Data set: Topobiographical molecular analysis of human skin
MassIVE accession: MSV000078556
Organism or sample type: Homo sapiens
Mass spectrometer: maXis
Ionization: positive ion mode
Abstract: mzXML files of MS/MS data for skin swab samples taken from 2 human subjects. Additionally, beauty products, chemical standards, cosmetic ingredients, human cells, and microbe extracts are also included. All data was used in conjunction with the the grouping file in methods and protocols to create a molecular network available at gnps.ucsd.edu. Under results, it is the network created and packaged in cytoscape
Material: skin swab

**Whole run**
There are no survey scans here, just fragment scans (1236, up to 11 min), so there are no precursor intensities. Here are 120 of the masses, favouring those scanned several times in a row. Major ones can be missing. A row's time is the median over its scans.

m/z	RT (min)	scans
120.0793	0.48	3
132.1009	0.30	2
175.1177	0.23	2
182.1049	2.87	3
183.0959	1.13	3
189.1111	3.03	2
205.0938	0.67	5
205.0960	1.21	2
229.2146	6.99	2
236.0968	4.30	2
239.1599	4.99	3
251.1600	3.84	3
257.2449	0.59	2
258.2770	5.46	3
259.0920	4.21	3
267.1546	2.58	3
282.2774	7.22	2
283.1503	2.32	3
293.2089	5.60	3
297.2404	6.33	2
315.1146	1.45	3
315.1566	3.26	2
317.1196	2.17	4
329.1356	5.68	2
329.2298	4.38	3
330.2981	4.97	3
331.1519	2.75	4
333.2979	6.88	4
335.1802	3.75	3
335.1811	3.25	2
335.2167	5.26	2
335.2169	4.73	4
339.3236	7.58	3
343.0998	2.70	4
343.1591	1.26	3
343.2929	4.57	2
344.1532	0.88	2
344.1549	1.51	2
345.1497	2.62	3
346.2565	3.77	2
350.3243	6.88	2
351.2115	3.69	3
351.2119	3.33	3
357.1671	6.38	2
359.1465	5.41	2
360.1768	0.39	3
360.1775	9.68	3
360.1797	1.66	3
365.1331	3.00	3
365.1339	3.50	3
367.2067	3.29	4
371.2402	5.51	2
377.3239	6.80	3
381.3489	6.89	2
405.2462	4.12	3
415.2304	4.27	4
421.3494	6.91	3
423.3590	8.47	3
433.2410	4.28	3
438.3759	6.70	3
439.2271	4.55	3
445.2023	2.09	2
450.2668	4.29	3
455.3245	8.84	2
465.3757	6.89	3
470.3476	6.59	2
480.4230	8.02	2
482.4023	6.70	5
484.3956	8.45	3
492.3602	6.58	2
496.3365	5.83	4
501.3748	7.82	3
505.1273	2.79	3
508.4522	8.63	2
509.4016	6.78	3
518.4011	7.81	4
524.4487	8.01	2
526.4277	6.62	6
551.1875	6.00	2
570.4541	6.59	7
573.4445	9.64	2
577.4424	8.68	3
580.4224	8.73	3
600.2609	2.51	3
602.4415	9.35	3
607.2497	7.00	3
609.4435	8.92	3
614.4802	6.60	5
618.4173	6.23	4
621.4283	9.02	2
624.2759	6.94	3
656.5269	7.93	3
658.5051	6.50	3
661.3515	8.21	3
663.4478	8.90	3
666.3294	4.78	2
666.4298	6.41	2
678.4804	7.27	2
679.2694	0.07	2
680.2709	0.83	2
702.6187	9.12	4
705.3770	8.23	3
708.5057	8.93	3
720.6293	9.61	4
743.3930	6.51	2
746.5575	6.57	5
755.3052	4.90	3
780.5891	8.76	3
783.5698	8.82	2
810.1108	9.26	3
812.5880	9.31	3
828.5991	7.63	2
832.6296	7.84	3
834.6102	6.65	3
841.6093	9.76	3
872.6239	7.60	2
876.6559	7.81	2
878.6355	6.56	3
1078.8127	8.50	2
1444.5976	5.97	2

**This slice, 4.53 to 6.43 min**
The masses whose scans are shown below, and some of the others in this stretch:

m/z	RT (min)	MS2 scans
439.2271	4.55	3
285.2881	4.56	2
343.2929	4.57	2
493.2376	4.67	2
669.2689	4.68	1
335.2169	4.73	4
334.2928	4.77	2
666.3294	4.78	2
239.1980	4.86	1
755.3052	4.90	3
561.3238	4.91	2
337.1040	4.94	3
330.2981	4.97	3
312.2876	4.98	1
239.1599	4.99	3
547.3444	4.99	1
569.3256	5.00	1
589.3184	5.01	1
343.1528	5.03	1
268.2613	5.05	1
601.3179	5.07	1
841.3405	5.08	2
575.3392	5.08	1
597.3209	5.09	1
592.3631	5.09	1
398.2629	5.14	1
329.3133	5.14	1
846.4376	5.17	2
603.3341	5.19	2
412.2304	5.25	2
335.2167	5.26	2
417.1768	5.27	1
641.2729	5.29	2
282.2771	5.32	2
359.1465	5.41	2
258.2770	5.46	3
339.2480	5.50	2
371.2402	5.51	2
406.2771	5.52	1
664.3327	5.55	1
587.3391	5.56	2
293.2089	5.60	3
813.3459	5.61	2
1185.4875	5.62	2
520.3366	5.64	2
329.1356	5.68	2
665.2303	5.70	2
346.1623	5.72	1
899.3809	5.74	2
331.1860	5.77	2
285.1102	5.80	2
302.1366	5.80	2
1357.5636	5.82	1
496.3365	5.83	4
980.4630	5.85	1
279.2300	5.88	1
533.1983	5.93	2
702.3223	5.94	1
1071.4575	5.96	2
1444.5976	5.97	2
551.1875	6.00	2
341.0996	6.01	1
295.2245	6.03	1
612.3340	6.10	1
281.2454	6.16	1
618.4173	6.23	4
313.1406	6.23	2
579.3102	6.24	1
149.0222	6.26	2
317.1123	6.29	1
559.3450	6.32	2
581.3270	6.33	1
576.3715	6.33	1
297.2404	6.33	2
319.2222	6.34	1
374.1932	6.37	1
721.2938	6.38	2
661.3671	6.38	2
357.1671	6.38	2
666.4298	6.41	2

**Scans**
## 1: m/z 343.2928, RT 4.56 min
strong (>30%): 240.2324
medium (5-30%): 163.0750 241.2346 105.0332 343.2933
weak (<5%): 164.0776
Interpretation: The ion is C19H39N2O3+. Class: Carboxylic acids and derivatives.
Fragment ions:
  343.2933: precursor
  240.2324: C15H30NO+
  163.0750: C10H11O2+
  105.0332: C7H5O+

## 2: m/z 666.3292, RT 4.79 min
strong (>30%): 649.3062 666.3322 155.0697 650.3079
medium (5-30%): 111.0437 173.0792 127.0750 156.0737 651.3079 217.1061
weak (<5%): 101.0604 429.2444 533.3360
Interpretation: C30H52NO15+; most likely C30H48O15 as [M+NH4]+. No structure assigned. Class: Carboxylic acids and derivatives.
Ranked candidates for C30H48O15 [M+NH4]+:
  O=C1CCCCC(=O)OCCOCCOC(=O)CCCCC(=O)OCCOCCOC(=O)CCCCC(=O)OCCOCCO1 (in silico), p=21%
  not listed, p=79%
Fragment ions:
  666.3322: precursor
  649.3062: C30H49O15+
  217.1061: C10H17O5+
  173.0792: C8H13O4+
  155.0697: C8H11O3+
  127.0750: C7H11O2+
  111.0437: C6H7O2+
  101.0604: C5H9O2+

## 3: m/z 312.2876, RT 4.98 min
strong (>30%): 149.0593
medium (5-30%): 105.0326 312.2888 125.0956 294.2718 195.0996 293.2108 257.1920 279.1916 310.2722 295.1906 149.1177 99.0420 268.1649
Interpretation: Tentative composition C19H38NO2+. Another ion of the same compound would help confirm this.

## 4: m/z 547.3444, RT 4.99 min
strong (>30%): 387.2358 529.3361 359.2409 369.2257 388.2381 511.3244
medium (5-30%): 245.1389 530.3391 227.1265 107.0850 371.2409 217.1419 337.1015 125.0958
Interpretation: Tentative composition C28H51O10+.
Fragment ions:
  529.3361: C28H49O9+
  511.3244: C28H47O8+
  387.2358: C20H35O7+
  371.2409: C20H35O6+
  369.2257: C20H33O6+
  359.2409: C19H35O6+
  245.1389: C12H21O5+
  227.1265: C12H19O4+
  217.1419: C11H21O4+
  125.0958: C8H13O+
  107.0850: C8H11+

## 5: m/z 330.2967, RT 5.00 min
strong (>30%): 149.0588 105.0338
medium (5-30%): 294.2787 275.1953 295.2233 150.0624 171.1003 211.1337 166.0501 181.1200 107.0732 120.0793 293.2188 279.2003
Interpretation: Tentative composition C19H40NO3+. A better scan would help confirm this.

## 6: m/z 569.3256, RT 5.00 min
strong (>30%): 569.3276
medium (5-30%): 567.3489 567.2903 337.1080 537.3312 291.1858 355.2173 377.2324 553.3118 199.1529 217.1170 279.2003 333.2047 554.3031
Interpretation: Tentative composition C28H50NaO10+. Another ion of the same compound would help confirm this.

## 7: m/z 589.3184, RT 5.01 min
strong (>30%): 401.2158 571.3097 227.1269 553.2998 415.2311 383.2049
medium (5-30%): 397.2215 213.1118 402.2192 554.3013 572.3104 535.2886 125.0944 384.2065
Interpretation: Tentative composition C29H49O12+.
Fragment ions:
  571.3097: C29H47O11+
  553.2998: C29H45O10+
  535.2886: C29H43O9+
  415.2311: C21H35O8+
  401.2158: C20H33O8+
  397.2215: C21H33O7+
  383.2049: C20H31O7+
  227.1269: C12H19O4+
  213.1118: C11H17O4+
  125.0944: C8H13O+

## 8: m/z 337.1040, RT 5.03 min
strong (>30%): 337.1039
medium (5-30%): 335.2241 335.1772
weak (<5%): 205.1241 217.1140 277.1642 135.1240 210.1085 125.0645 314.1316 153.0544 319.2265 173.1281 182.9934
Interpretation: Tentative composition C18H18NaO5+. Another ion of the same compound would help confirm this.

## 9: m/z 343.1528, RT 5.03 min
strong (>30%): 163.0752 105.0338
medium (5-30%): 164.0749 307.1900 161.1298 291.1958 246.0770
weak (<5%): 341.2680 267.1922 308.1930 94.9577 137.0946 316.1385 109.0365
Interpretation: [M+H]+ of C20H22O5; best candidate, uncertain: Di(propylene glycol) dibenzoate, CC(COCC(C)OC(=O)c1ccccc1)OC(=O)c1ccccc1.
Ranked candidates for C20H22O5 [M+H]+:
  Di(propylene glycol) dibenzoate, CC(COCC(C)OC(=O)c1ccccc1)OC(=O)c1ccccc1, p=52%
  2-(2-benzoyloxypropoxy)propyl benzoate, CC(COC(=O)c1ccccc1)OCC(C)OC(=O)c1ccccc1, p=9%
  3-(3-benzoyloxypropoxy)propyl benzoate, O=C(OCCCOCCCOC(=O)c1ccccc1)c1ccccc1, p=7%
  3-(2-benzoyloxypropoxy)propyl benzoate, CC(COCCCOC(=O)c1ccccc1)OC(=O)c1ccccc1, p=3%
  not listed, p=29%
Fragment ions:
  163.0752: C10H11O2+
  161.1298: C12H17+
  137.0946: C9H13O+
  105.0338: C7H5O+

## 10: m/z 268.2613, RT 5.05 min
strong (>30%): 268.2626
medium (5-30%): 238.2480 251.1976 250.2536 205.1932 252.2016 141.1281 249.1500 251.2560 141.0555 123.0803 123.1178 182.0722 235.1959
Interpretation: Tentative composition C17H34NO+. A better scan would help confirm this.

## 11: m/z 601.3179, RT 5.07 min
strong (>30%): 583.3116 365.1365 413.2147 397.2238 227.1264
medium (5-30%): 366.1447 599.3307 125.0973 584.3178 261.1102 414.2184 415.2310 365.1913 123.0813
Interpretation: Tentatively (AA-BD)3 cyclic, O=C1CCCCC(=O)OCCCCOC(=O)CCCCC(=O)OCCCCOC(=O)CCCCC(=O)OCCCCO1 or a related isomer (C30H48O12, [M+H]+). A better scan would help confirm this.
Ranked candidates for C30H48O12 [M+H]+:
  (AA-BD)3 cyclic, O=C1CCCCC(=O)OCCCCOC(=O)CCCCC(=O)OCCCCOC(=O)CCCCC(=O)OCCCCO1, p=35%
  not listed, p=65%
Fragment ions:
  583.3116: C30H47O11+
  415.2310: C21H35O8+
  413.2147: C21H33O8+
  397.2238: C21H33O7+
  365.1913: C20H29O6+
  261.1102: C15H17O4+
  227.1264: C12H19O4+
  125.0973: C8H13O+
  123.0813: C8H11O+

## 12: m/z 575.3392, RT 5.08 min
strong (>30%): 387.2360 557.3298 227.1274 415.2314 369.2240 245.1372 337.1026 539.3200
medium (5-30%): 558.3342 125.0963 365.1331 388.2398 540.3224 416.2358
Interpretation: C29H51O11+; most likely C29H50O11 as [M+H]+. No structure assigned.
Fragment ions:
  557.3298: C29H49O10+
  539.3200: C29H47O9+
  415.2314: C21H35O8+
  387.2360: C20H35O7+
  369.2240: C20H33O6+
  245.1372: C12H21O5+
  227.1274: C12H19O4+
  125.0963: C8H13O+

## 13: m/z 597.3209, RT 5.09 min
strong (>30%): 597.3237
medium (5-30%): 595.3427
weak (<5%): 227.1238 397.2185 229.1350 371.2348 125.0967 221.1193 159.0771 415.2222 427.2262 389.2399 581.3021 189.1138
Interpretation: Appears at about the same time as scan 12, and together they fit one molecule, C29H50O11, as [M+H]+ there and [M+Na]+ here. The ion is then C29H50NaO11+.

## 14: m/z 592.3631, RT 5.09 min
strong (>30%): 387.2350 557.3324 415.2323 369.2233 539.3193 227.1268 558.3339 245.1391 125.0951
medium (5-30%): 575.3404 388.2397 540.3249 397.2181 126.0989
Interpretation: Comes out with scan 12, and the two masses fit one molecule, C29H50O11, as [M+H]+ there and [M+NH4]+ here. That would make the ion C29H54NO11+.
Fragment ions:
  575.3404: C29H51O11+
  557.3324: C29H49O10+
  539.3193: C29H47O9+
  415.2323: C21H35O8+
  387.2350: C20H35O7+
  369.2233: C20H33O6+
  227.1268: C12H19O4+
  125.0951: C8H13O+

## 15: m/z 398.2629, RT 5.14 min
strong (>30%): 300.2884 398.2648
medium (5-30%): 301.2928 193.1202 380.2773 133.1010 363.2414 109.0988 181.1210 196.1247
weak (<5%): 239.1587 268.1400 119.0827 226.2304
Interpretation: A weak lead: SPBP 18:0;O3, C18H40NO6P, [M+H]+.
Fragment ions:
  398.2648: precursor
  300.2884: C18H38NO2+
  193.1202: C12H17O2+
  181.1210: C11H17O2+
  133.1010: C10H13+
  109.0988: C8H13+

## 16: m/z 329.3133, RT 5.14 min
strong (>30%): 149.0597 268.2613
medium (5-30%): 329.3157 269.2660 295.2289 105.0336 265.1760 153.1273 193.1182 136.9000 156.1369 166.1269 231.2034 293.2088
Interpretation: Tentative composition C19H41N2O2+. A better scan would help confirm this.

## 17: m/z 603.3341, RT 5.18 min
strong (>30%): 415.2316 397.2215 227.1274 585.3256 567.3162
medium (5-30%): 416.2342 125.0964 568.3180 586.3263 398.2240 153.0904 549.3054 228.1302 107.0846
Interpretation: Tentative composition C30H51O12+.
Fragment ions:
  585.3256: C30H49O11+
  567.3162: C30H47O10+
  549.3054: C30H45O9+
  415.2316: C21H35O8+
  397.2215: C21H33O7+
  227.1274: C12H19O4+
  153.0904: C9H13O2+
  125.0964: C8H13O+
  107.0846: C8H11+

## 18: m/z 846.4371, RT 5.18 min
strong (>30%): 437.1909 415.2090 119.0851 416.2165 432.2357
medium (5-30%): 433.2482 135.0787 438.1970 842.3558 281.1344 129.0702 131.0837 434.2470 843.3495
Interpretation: Tentative composition C48H64NO12+. Another ion of the same compound would help confirm this.
Fragment ions:
  433.2482: C32H33O+
  432.2357: C24H34NO6+
  415.2090: C24H31O6+
  281.1344: C15H21O5+
  135.0787: C9H11O+
  131.0837: C10H11+
  129.0702: C10H9+
  119.0851: C9H11+

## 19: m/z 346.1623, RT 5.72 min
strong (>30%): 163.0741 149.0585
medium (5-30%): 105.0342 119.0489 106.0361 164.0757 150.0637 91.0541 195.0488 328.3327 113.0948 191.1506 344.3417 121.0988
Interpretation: C19H24NO5+; most likely C19H20O5 as [M+NH4]+. No structure assigned. Class: Benzene and substituted derivatives.
Ranked candidates for C19H20O5 [M+NH4]+:
  2-(2-benzoyloxyethoxy)ethyl 4-methylbenzoate, Cc1ccc(C(=O)OCCOCCOC(=O)c2ccccc2)cc1, p=40%
  not listed, p=60%
Fragment ions:
  163.0741: C10H11O2+
  149.0585: C9H9O2+
  121.0988: C9H13+
  119.0489: C8H7O+
  113.0948: C7H13O+
  105.0342: C7H5O+
  91.0541: C7H7+

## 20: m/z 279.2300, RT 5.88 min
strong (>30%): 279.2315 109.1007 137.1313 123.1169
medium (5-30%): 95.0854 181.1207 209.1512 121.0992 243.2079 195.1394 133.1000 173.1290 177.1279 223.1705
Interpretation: The ion is C18H31O2+.
Fragment ions:
  279.2315: precursor
  243.2079: C18H27+
  223.1705: C14H23O2+
  209.1512: C13H21O2+
  181.1207: C11H17O2+
  177.1279: C12H17O+
  137.1313: C10H17+
  133.1000: C10H13+
  123.1169: C9H15+
  121.0992: C9H13+
  109.1007: C8H13+
  95.0854: C7H11+

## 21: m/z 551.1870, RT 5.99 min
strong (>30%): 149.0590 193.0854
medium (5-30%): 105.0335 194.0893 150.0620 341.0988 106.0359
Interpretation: C30H31O10+; most likely C30H30O10 as [M+H]+. No structure assigned. Class: Benzene and substituted derivatives.
Ranked candidates for C30H30O10 [M+H]+:
  O=C(OCCOCCOC(=O)c1ccccc1C(=O)OCCOCCOC(=O)c1ccccc1)c1ccccc1 (in silico), p=22%
  not listed, p=78%
Fragment ions:
  341.0988: C19H17O6+
  193.0854: C11H13O3+
  149.0590: C9H9O2+
  105.0335: C7H5O+

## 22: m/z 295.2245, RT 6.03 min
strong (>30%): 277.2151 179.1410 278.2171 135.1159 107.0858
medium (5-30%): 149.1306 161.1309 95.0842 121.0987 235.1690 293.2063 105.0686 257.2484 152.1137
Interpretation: The ion is C18H31O3+.
Fragment ions:
  277.2151: C18H29O2+
  235.1690: C15H23O2+
  179.1410: C12H19O+
  161.1309: C12H17+
  149.1306: C11H17+
  135.1159: C10H15+
  121.0987: C9H13+
  107.0858: C8H11+
  105.0686: C8H9+
  95.0842: C7H11+

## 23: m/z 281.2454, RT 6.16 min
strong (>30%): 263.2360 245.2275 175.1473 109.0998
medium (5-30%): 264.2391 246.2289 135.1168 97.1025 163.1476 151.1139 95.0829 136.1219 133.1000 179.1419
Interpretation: The ion is C18H33O2+.
Fragment ions:
  263.2360: C18H31O+
  245.2275: C18H29+
  179.1419: C12H19O+
  163.1476: C12H19+
  135.1168: C10H15+
  133.1000: C10H13+
  109.0998: C8H13+
  97.1025: C7H13+

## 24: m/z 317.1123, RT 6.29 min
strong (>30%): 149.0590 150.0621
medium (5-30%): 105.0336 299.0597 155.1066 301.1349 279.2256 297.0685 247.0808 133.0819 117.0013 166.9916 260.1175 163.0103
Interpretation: Tentative composition C15H22ClO5+. A better scan would help confirm this.
Ranked candidates for C15H21ClO5 [M+H]+:
  2-[2-[2-(2-chloroethoxy)ethoxy]ethoxy]ethyl benzoate, O=C(OCCOCCOCCOCCCl)c1ccccc1 (in silico), p=11%
  not listed, p=89%
Fragment ions:
  155.1066: C9H15O2+
  149.0590: C9H9O2+
  105.0336: C7H5O+

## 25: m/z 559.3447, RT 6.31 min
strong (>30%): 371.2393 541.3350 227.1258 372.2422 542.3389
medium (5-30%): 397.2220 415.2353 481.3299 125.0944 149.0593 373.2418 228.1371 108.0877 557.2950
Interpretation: Tentative composition C29H51O10+.
Fragment ions:
  541.3350: C29H49O9+
  415.2353: C21H35O8+
  397.2220: C21H33O7+
  371.2393: C20H35O6+
  227.1258: C12H19O4+
  149.0593: C9H9O2+
  125.0944: C8H13O+

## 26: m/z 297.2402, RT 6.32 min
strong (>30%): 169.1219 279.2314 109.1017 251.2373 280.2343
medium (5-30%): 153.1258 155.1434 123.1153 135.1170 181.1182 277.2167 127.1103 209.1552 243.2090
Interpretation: The ion is C18H33O3+.
Fragment ions:
  279.2314: C18H31O2+
  251.2373: C17H31O+
  243.2090: C18H27+
  169.1219: C10H17O2+
  155.1434: C10H19O+
  153.1258: C10H17O+
  135.1170: C10H15+
  127.1103: C8H15O+
  123.1153: C9H15+
  109.1017: C8H13+

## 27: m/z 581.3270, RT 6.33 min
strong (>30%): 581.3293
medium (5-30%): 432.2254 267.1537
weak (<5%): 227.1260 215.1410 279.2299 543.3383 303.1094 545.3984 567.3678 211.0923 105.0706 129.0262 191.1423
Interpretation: Tentative composition C29H50NaO10+.
Fragment ions:
  581.3293: precursor
  267.1537: C13H24NaO4+
  211.0923: C9H16NaO4+
  191.1423: C13H19O+
  105.0706: C8H9+

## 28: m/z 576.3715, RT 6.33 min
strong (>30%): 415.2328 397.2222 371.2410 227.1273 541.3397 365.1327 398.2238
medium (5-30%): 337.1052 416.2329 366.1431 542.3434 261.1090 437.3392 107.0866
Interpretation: Tentative composition C29H54NO10+. A better scan would help confirm this.
Fragment ions:
  541.3397: C29H49O9+
  415.2328: C21H35O8+
  371.2410: C20H35O6+
  261.1090: C15H17O4+
  227.1273: C12H19O4+
  107.0866: C8H11+

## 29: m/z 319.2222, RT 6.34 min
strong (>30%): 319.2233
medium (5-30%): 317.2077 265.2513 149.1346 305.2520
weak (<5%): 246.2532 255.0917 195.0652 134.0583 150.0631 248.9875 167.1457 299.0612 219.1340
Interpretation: Tentative composition C18H32NaO3+. Another ion of the same compound would help confirm this.

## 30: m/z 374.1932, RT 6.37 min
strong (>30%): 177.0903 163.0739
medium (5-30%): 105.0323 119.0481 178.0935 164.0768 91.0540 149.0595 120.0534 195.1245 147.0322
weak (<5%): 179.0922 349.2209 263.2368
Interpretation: Tentative composition C21H28NO5+. Class: Benzene and substituted derivatives.
Ranked candidates for C21H24O5 [M+NH4]+:
  3-(3-benzoyloxypropoxy)propyl 4-methylbenzoate, Cc1ccc(C(=O)OCCCOCCCOC(=O)c2ccccc2)cc1, p=21%
  not listed, p=79%
Fragment ions:
  177.0903: C11H13O2+
  163.0739: C10H11O2+
  149.0595: C9H9O2+
  119.0481: C8H7O+
  105.0323: C7H5O+
  91.0540: C7H7+

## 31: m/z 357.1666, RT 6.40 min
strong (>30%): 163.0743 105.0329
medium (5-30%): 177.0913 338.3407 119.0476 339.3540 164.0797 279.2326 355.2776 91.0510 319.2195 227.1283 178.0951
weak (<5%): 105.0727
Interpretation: C21H25O5+; most likely C21H24O5 as [M+H]+. No structure assigned. A better scan would help confirm this.
Fragment ions:
  227.1283: C12H19O4+
  177.0913: C11H13O2+
  163.0743: C10H11O2+
  119.0476: C8H7O+
  105.0329: C7H5O+

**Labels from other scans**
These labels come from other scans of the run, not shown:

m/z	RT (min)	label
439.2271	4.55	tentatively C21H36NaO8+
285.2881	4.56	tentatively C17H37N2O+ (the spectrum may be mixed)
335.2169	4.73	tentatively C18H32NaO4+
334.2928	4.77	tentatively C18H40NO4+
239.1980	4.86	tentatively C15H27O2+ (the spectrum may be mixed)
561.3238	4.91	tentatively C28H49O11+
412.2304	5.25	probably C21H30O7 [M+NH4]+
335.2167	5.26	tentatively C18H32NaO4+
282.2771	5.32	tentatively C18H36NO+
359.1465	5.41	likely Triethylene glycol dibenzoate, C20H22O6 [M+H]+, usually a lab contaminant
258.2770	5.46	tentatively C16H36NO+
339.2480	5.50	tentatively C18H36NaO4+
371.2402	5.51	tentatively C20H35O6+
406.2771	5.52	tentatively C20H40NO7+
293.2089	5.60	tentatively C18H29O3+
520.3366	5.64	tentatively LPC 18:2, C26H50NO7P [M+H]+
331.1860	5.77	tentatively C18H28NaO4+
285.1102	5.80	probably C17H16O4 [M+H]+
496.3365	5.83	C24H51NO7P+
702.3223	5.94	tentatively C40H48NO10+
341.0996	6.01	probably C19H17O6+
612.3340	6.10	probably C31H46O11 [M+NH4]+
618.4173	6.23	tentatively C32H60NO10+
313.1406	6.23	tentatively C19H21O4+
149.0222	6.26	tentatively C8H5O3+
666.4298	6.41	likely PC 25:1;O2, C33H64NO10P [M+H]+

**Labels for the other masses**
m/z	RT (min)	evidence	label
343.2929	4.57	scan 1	C19H39N2O3+
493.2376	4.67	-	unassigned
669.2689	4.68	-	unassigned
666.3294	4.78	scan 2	probably C30H48O15 [M+NH4]+
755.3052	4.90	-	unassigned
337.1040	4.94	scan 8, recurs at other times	tentatively C18H18NaO5+ (perhaps background, or a peak's tail)
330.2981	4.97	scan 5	tentatively C19H40NO3+
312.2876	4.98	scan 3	tentatively C19H38NO2+
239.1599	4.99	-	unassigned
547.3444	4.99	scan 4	tentatively C28H51O10+
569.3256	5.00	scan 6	tentatively C28H50NaO10+
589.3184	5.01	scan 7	tentatively C29H49O12+
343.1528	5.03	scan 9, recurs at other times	tentatively Di(propylene glycol) dibenzoate, C20H22O5 [M+H]+, usually a lab contaminant (perhaps background, or a peak's tail)
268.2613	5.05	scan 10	tentatively C17H34NO+
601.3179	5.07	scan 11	tentatively (AA-BD)3 cyclic or an isomer, C30H48O12 [M+H]+, usually a lab contaminant
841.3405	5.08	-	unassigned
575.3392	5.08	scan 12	probably C29H50O11 [M+H]+
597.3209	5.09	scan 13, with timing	probably [M+Na]+ of the molecule that gives 575.3392 (C29H50O11)
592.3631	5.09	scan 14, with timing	probably [M+NH4]+ of the molecule that gives 575.3392 (C29H50O11)
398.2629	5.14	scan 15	tentatively SPBP 18:0;O3, C18H40NO6P [M+H]+
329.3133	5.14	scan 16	tentatively C19H41N2O2+
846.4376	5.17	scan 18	tentatively C48H64NO12+
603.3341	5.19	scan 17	tentatively C30H51O12+
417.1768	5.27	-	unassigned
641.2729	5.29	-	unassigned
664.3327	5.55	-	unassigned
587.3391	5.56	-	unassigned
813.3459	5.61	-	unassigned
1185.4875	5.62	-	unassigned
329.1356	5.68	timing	probably [M+H]+ of the molecule that gives 346.1623 (C19H20O5)
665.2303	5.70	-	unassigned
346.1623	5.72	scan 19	probably C19H20O5 [M+NH4]+
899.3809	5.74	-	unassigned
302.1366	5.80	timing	probably [M+NH4]+ of the molecule that gives 285.1102 (C17H16O4)
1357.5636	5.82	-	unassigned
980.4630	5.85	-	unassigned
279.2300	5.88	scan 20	C18H31O2+
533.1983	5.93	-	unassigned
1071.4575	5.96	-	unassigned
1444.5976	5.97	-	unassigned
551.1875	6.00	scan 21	probably C30H30O10 [M+H]+
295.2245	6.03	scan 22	C18H31O3+
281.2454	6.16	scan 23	C18H33O2+
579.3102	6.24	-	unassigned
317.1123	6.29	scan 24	tentatively C15H22ClO5+
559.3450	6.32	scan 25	tentatively C29H51O10+
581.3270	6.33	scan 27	tentatively C29H50NaO10+
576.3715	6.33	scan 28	tentatively C29H54NO10+
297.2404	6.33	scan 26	C18H33O3+
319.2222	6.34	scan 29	tentatively C18H32NaO3+
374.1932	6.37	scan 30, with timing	probably [M+NH4]+ of the molecule that gives 357.1671 (C21H24O5)
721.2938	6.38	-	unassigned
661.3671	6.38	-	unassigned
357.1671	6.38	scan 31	probably C21H24O5 [M+H]+

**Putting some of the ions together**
- At 5.08 min, 3 masses probably come from one molecule, C29H50O11: 575.3392 [M+H]+, 597.3209 [M+Na]+ and 592.3631 [M+NH4]+.
- At 5.72 min, 2 masses probably come from one molecule, C19H20O5: 346.1623 [M+NH4]+ and 329.1356 [M+H]+.
- At 5.80 min, 2 masses probably come from one molecule, C17H16O4: 285.1102 [M+H]+ and 302.1366 [M+NH4]+.
- At 6.38 min, 2 masses probably come from one molecule, C21H24O5: 357.1671 [M+H]+ and 374.1932 [M+NH4]+.